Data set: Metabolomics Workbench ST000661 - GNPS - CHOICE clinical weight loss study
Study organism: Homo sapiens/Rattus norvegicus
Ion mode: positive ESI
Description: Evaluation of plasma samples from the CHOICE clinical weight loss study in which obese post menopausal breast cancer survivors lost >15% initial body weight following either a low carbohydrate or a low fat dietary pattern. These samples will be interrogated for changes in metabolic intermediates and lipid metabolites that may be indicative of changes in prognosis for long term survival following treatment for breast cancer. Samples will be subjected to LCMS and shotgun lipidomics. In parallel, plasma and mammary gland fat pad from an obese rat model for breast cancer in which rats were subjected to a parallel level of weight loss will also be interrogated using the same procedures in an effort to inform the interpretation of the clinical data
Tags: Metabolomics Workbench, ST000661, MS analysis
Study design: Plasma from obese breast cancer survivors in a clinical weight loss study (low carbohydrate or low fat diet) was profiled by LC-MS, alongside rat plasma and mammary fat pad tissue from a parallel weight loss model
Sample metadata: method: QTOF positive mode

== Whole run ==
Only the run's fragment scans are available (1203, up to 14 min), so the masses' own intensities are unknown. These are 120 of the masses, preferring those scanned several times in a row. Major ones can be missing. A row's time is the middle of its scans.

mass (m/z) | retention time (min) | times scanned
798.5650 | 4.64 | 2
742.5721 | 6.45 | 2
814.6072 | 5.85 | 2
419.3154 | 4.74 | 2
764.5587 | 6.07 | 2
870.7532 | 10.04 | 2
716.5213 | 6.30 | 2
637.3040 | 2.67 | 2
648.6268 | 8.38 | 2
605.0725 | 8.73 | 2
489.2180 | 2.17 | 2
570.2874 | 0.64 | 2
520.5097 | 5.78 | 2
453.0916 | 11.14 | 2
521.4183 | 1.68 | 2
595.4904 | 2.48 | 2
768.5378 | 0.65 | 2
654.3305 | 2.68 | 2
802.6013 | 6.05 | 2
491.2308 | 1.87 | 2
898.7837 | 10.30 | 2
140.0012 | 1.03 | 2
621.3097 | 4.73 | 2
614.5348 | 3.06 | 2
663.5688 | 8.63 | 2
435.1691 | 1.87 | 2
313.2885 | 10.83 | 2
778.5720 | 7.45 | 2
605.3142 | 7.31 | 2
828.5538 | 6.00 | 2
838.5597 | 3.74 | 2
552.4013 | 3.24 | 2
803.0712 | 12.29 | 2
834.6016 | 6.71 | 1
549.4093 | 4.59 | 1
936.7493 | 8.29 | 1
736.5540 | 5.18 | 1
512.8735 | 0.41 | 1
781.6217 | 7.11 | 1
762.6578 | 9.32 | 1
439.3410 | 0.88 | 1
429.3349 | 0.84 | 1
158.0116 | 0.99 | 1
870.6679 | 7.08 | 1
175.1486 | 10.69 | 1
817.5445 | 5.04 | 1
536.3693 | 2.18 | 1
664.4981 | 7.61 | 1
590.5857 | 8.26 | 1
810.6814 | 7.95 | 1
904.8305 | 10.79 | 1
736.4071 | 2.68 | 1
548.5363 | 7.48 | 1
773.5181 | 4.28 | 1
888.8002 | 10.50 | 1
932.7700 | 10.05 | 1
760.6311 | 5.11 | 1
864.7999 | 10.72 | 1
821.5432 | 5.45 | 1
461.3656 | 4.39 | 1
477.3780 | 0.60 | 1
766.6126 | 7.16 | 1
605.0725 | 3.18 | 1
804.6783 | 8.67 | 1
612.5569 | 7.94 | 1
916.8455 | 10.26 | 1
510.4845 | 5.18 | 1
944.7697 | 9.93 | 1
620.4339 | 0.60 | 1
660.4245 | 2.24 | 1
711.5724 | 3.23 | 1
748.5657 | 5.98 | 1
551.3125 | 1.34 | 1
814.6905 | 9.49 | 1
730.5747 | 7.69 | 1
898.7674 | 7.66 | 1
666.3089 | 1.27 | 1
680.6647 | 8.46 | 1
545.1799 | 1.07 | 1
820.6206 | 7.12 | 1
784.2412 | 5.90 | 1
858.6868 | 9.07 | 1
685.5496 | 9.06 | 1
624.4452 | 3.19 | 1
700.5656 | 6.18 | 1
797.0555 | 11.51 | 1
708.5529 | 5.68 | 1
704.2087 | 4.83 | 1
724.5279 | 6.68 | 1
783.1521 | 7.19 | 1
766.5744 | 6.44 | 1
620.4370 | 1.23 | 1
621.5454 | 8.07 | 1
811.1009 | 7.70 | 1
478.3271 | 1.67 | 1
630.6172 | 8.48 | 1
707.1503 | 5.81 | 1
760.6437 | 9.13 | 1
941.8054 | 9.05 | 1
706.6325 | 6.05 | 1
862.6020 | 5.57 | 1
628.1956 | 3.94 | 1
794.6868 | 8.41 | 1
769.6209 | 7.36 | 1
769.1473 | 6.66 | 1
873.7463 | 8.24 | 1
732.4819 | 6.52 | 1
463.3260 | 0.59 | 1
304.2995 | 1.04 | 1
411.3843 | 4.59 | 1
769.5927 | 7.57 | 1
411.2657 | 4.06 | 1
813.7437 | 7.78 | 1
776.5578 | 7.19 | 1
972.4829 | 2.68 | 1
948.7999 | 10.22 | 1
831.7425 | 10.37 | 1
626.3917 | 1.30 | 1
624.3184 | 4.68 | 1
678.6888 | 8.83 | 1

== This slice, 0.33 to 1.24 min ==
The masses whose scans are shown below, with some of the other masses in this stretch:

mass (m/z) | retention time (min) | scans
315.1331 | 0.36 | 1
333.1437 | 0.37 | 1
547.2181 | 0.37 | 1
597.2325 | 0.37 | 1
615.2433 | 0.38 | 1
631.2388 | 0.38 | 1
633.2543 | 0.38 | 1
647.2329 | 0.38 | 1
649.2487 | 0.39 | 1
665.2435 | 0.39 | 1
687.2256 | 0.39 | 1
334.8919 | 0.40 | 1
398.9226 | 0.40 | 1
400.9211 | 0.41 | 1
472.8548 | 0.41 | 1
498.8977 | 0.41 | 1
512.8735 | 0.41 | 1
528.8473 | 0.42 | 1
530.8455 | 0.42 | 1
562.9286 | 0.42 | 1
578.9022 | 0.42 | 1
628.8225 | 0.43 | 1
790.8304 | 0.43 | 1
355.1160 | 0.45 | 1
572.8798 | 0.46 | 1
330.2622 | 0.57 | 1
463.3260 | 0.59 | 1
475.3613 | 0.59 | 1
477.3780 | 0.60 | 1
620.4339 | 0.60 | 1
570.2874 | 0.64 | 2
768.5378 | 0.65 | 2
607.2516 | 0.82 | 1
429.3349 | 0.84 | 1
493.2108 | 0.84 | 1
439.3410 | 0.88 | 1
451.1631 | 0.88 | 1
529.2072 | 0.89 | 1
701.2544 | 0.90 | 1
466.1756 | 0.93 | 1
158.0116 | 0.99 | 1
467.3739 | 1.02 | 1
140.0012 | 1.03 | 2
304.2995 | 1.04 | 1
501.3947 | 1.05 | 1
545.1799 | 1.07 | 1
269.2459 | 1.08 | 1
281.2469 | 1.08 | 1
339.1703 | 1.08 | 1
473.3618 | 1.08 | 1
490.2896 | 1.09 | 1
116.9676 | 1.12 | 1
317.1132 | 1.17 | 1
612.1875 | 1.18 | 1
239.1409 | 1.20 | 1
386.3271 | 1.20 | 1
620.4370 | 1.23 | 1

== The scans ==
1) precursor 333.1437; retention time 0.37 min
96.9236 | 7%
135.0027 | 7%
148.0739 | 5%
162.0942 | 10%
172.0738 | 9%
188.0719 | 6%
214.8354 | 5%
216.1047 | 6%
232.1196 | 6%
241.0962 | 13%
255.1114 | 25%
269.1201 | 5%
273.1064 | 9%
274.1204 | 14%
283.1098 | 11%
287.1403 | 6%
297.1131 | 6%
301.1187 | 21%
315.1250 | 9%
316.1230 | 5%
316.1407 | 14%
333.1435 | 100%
Tentative composition C17H21N2O5+. Possibly formed in the source.
Assigned peaks: 188.0719 = C11H10NO2+ (C6H11NO3 lost) | 241.0962 = C14H13N2O2+ (C3H8O3 lost) | 255.1114 = C12H17NO5+• | 274.1204 = C16H18O4+• | 283.1098 = C16H15N2O3+ | 287.1403 = C16H19N2O3+ (CH2O2 lost) | 301.1187 = C16H17N2O4+ (CH4O lost) | 316.1407 = C17H20N2O4+• | 333.1435 = C17H21N2O5+ precursor

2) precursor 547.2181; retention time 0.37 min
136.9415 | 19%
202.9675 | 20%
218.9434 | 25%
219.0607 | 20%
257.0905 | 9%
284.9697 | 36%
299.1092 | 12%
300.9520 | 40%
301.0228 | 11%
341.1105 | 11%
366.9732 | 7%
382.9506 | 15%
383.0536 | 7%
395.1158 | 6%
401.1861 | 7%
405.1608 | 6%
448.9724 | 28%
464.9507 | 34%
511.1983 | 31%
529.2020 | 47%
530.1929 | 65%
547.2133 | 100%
Mass differences fit NH3 to 530.1929, 2 H2O to 511.1983. No formula scored well. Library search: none.

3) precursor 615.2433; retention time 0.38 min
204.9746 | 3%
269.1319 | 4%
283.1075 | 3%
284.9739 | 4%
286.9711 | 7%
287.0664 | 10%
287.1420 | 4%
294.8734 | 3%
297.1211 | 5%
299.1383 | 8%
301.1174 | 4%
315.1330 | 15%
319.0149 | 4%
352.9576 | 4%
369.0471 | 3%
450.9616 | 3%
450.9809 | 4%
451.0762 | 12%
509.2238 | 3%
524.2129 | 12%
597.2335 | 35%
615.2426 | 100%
Tentative composition C33H35N4O8+.
Chance of each structure for C33H34N4O8 [M+H]+: COc1cc(-c2ccc(N3CCCN(c4ccc(-c5cc(OC)c(C(=O)O)c(OC)c5)cn4)CC3)nc2)cc(OC)c1C(=O)O, p=0.35 | none of these, p=0.65
Assigned peaks: 204.9746 = C4HN2O8+ | 269.1319 = C21H17+ | 283.1075 = C16H15N2O3+ | 287.0664 = C14H11N2O5+ | 297.1211 = C12H17N4O5+ | 299.1383 = C17H19N2O3+ | 301.1174 = C16H17N2O4+ | 315.1330 = C17H19N2O4+ | 369.0471 = C16H9N4O7+ | 597.2335 = C33H33N4O7+ (H2O lost) | 615.2426 = C33H35N4O8+ precursor

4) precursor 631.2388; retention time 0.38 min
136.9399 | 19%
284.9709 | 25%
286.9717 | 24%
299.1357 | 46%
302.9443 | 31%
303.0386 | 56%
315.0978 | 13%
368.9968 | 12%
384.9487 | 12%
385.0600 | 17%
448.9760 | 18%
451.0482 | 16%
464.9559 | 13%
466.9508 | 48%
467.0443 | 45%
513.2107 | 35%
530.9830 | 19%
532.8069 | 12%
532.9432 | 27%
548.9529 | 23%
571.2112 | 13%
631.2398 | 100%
Tentative composition C33H35N4O9+.

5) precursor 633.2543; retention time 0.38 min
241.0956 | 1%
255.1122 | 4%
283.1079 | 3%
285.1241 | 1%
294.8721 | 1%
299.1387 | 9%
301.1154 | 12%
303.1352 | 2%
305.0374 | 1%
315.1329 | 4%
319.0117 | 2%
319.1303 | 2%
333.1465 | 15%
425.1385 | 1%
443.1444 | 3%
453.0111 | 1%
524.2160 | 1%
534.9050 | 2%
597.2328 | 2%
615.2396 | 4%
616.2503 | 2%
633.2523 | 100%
Likely formula C33H36N4O9 ([M+H]+, ion C33H37N4O9+).
Assigned peaks: 255.1122 = C15H15N2O2+ | 283.1079 = C16H15N2O3+ | 285.1241 = C16H17N2O3+ | 299.1387 = C17H19N2O3+ | 301.1154 = C11H17N4O6+ | 303.1352 = C16H19N2O4+ | 315.1329 = C17H19N2O4+ | 319.1303 = C16H19N2O5+ | 333.1465 = C17H21N2O5+ | 425.1385 = C27H21O5+ | 443.1444 = C22H23N2O8+ (C11H14N2O lost) | 597.2328 = C33H33N4O7+ (2 H2O lost) | 616.2503 = C33H36N4O8+• | 633.2523 = C33H37N4O9+ precursor

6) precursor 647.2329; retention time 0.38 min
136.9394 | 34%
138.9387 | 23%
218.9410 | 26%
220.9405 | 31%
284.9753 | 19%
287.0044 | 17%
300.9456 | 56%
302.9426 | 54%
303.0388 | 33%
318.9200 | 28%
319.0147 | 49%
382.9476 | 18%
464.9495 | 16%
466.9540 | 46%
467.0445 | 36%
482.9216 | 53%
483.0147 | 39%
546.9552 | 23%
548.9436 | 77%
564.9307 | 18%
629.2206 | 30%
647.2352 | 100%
Tentative composition C30H40NaO14+. This scan alone may not settle the call.

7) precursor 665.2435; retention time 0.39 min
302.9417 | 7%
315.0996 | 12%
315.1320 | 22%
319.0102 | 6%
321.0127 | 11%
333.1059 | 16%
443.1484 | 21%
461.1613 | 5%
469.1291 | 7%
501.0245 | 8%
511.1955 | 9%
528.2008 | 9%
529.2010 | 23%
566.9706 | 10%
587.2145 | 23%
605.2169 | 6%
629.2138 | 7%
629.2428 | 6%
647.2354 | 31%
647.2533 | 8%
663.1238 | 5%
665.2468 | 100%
Mass differences fit H2O to 647.2354. Formula candidates: C33H37N4O11+ 0.15. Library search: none.

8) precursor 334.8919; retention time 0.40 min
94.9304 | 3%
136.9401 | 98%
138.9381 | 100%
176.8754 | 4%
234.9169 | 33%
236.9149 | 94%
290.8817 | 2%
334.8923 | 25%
Reads as inorganic or metal-containing ion.

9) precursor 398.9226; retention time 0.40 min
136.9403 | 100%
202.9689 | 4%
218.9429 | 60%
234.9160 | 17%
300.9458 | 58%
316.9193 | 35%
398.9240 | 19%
Reads as inorganic or metal-containing ion.

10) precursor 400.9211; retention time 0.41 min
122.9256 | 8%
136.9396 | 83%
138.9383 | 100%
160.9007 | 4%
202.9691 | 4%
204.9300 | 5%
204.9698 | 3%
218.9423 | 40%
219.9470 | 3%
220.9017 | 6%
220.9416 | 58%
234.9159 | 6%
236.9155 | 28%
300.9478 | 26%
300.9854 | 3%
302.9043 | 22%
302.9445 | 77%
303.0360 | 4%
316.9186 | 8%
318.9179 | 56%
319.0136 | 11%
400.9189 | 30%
Reads as inorganic or metal-containing ion.

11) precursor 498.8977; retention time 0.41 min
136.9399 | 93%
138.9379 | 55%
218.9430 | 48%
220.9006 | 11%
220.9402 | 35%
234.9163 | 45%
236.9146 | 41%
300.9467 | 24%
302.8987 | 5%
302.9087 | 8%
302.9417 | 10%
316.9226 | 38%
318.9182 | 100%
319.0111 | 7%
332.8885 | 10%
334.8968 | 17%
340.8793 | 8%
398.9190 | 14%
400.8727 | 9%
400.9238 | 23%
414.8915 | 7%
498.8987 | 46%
Reads as salt cluster ion.

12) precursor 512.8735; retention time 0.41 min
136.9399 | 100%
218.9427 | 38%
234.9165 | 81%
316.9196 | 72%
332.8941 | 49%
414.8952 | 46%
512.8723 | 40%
Reads as inorganic or metal-containing ion.

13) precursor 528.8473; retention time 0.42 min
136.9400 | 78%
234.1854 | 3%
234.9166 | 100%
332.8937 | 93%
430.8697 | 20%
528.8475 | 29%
Reads as inorganic or metal-containing ion.

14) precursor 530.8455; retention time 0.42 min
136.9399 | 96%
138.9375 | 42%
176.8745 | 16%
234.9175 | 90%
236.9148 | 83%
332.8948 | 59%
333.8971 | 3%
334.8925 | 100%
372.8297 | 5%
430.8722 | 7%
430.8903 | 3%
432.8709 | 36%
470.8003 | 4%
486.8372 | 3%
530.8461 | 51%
Reads as inorganic or metal-containing ion.

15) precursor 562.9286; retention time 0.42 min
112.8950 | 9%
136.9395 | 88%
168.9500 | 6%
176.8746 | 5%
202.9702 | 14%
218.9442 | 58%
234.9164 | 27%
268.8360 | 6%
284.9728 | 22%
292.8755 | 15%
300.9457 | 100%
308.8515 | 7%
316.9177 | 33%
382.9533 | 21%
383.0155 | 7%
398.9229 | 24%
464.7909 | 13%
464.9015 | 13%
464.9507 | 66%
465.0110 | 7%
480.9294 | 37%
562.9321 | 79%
Reads as inorganic or metal-containing ion.

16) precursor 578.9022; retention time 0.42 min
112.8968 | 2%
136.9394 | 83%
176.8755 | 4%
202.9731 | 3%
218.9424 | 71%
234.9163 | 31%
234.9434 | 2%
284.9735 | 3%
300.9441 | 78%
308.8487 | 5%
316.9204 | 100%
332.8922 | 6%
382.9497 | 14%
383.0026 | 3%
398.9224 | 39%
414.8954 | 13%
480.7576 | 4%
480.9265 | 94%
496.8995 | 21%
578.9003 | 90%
Reads as inorganic or metal-containing ion.

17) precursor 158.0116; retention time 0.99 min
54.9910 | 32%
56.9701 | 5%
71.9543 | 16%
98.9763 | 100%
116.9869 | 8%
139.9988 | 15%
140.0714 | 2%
Reads as inorganic or metal-containing ion.

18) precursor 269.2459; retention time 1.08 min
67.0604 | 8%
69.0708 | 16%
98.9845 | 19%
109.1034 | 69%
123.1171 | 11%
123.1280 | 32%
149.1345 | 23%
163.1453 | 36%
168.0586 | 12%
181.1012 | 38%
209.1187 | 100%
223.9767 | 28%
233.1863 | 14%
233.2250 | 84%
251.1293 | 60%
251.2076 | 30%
Mass differences fit 2 H2O to 233.2250. Low-mass fragments fit 123.1171 C9H15+, 69.0708 C5H9+. No formula scored well. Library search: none.

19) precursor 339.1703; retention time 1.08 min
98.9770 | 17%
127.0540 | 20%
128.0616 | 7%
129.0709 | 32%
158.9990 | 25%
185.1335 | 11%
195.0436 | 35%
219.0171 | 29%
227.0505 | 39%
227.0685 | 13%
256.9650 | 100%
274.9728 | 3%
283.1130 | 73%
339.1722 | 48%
Low-mass fragments fit 129.0709 C10H9+, 127.0540 C10H7+. No formula scored well. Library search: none.

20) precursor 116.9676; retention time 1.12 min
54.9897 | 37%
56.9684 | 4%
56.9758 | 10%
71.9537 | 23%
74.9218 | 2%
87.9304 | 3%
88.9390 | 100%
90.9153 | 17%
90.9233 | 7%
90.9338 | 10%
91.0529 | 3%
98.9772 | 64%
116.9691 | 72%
Reads as inorganic or metal-containing ion.

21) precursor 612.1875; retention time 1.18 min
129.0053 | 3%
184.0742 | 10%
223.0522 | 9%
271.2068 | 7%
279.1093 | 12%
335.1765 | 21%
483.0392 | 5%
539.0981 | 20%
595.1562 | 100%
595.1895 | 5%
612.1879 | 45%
Formula candidates: C22H39KNO16+ 0.08. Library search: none.

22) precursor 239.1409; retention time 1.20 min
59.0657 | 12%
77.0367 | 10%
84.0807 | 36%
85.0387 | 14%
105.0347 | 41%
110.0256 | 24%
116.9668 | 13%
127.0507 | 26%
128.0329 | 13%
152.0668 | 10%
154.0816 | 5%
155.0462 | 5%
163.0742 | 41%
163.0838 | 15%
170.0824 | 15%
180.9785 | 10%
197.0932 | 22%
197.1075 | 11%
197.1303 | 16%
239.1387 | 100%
Mass differences fit C2H2O to 197.1303. Low-mass fragments fit 170.0824 C8H12NO3+, 84.0807 C5H10N+. No formula scored well. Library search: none.

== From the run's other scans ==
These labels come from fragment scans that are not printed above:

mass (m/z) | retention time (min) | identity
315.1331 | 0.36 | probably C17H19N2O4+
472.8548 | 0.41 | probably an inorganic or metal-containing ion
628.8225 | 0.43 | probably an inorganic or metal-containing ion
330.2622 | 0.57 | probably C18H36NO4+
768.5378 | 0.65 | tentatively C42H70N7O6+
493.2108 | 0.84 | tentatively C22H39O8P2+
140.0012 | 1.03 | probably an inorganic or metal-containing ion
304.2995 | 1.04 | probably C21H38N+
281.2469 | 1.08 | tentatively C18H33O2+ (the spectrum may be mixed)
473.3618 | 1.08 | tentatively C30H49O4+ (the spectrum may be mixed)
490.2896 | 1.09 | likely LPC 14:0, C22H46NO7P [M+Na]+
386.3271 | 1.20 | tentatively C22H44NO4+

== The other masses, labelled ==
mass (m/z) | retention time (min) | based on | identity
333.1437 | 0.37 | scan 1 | tentatively C17H21N2O5+
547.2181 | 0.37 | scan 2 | unknown
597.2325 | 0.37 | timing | probably [M+H-2H2O]+ of the molecule that gives 633.2543 (C33H36N4O9)
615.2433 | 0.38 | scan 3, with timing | probably [M+H-H2O]+ of the molecule that gives 633.2543 (C33H36N4O9)
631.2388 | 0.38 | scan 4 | tentatively C33H35N4O9+
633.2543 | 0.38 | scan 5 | probably C33H36N4O9 [M+H]+
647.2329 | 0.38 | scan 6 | tentatively C30H40NaO14+
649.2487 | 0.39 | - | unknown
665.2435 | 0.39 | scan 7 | unknown
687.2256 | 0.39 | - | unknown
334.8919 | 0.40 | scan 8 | probably an inorganic or metal-containing ion
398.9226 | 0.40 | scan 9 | probably an inorganic or metal-containing ion
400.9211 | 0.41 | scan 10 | probably an inorganic or metal-containing ion
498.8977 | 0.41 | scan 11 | probably a salt cluster ion
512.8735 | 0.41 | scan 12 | probably an inorganic or metal-containing ion
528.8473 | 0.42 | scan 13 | probably an inorganic or metal-containing ion
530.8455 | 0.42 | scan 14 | probably an inorganic or metal-containing ion
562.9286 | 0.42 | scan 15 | probably an inorganic or metal-containing ion
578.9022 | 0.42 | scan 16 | probably an inorganic or metal-containing ion
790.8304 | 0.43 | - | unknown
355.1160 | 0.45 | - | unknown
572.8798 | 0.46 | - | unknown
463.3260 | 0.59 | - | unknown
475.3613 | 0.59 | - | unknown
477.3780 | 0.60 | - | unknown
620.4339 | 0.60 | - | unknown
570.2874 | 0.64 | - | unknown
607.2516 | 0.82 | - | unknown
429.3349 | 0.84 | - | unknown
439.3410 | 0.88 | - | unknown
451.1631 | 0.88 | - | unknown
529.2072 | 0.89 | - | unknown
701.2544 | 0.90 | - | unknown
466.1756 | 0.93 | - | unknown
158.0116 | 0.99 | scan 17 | probably an inorganic or metal-containing ion
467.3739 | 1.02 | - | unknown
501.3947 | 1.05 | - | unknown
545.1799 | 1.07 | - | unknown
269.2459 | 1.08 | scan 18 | unknown
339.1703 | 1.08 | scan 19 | unknown
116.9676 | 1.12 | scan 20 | probably an inorganic or metal-containing ion
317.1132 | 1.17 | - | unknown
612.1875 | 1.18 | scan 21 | unknown
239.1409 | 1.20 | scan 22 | unknown
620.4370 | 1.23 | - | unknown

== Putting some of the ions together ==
- At 0.38 min, 3 masses probably come from one molecule, C33H36N4O9: 633.2543 [M+H]+, 615.2433 [M+H-H2O]+ and 597.2325 [M+H-2H2O]+.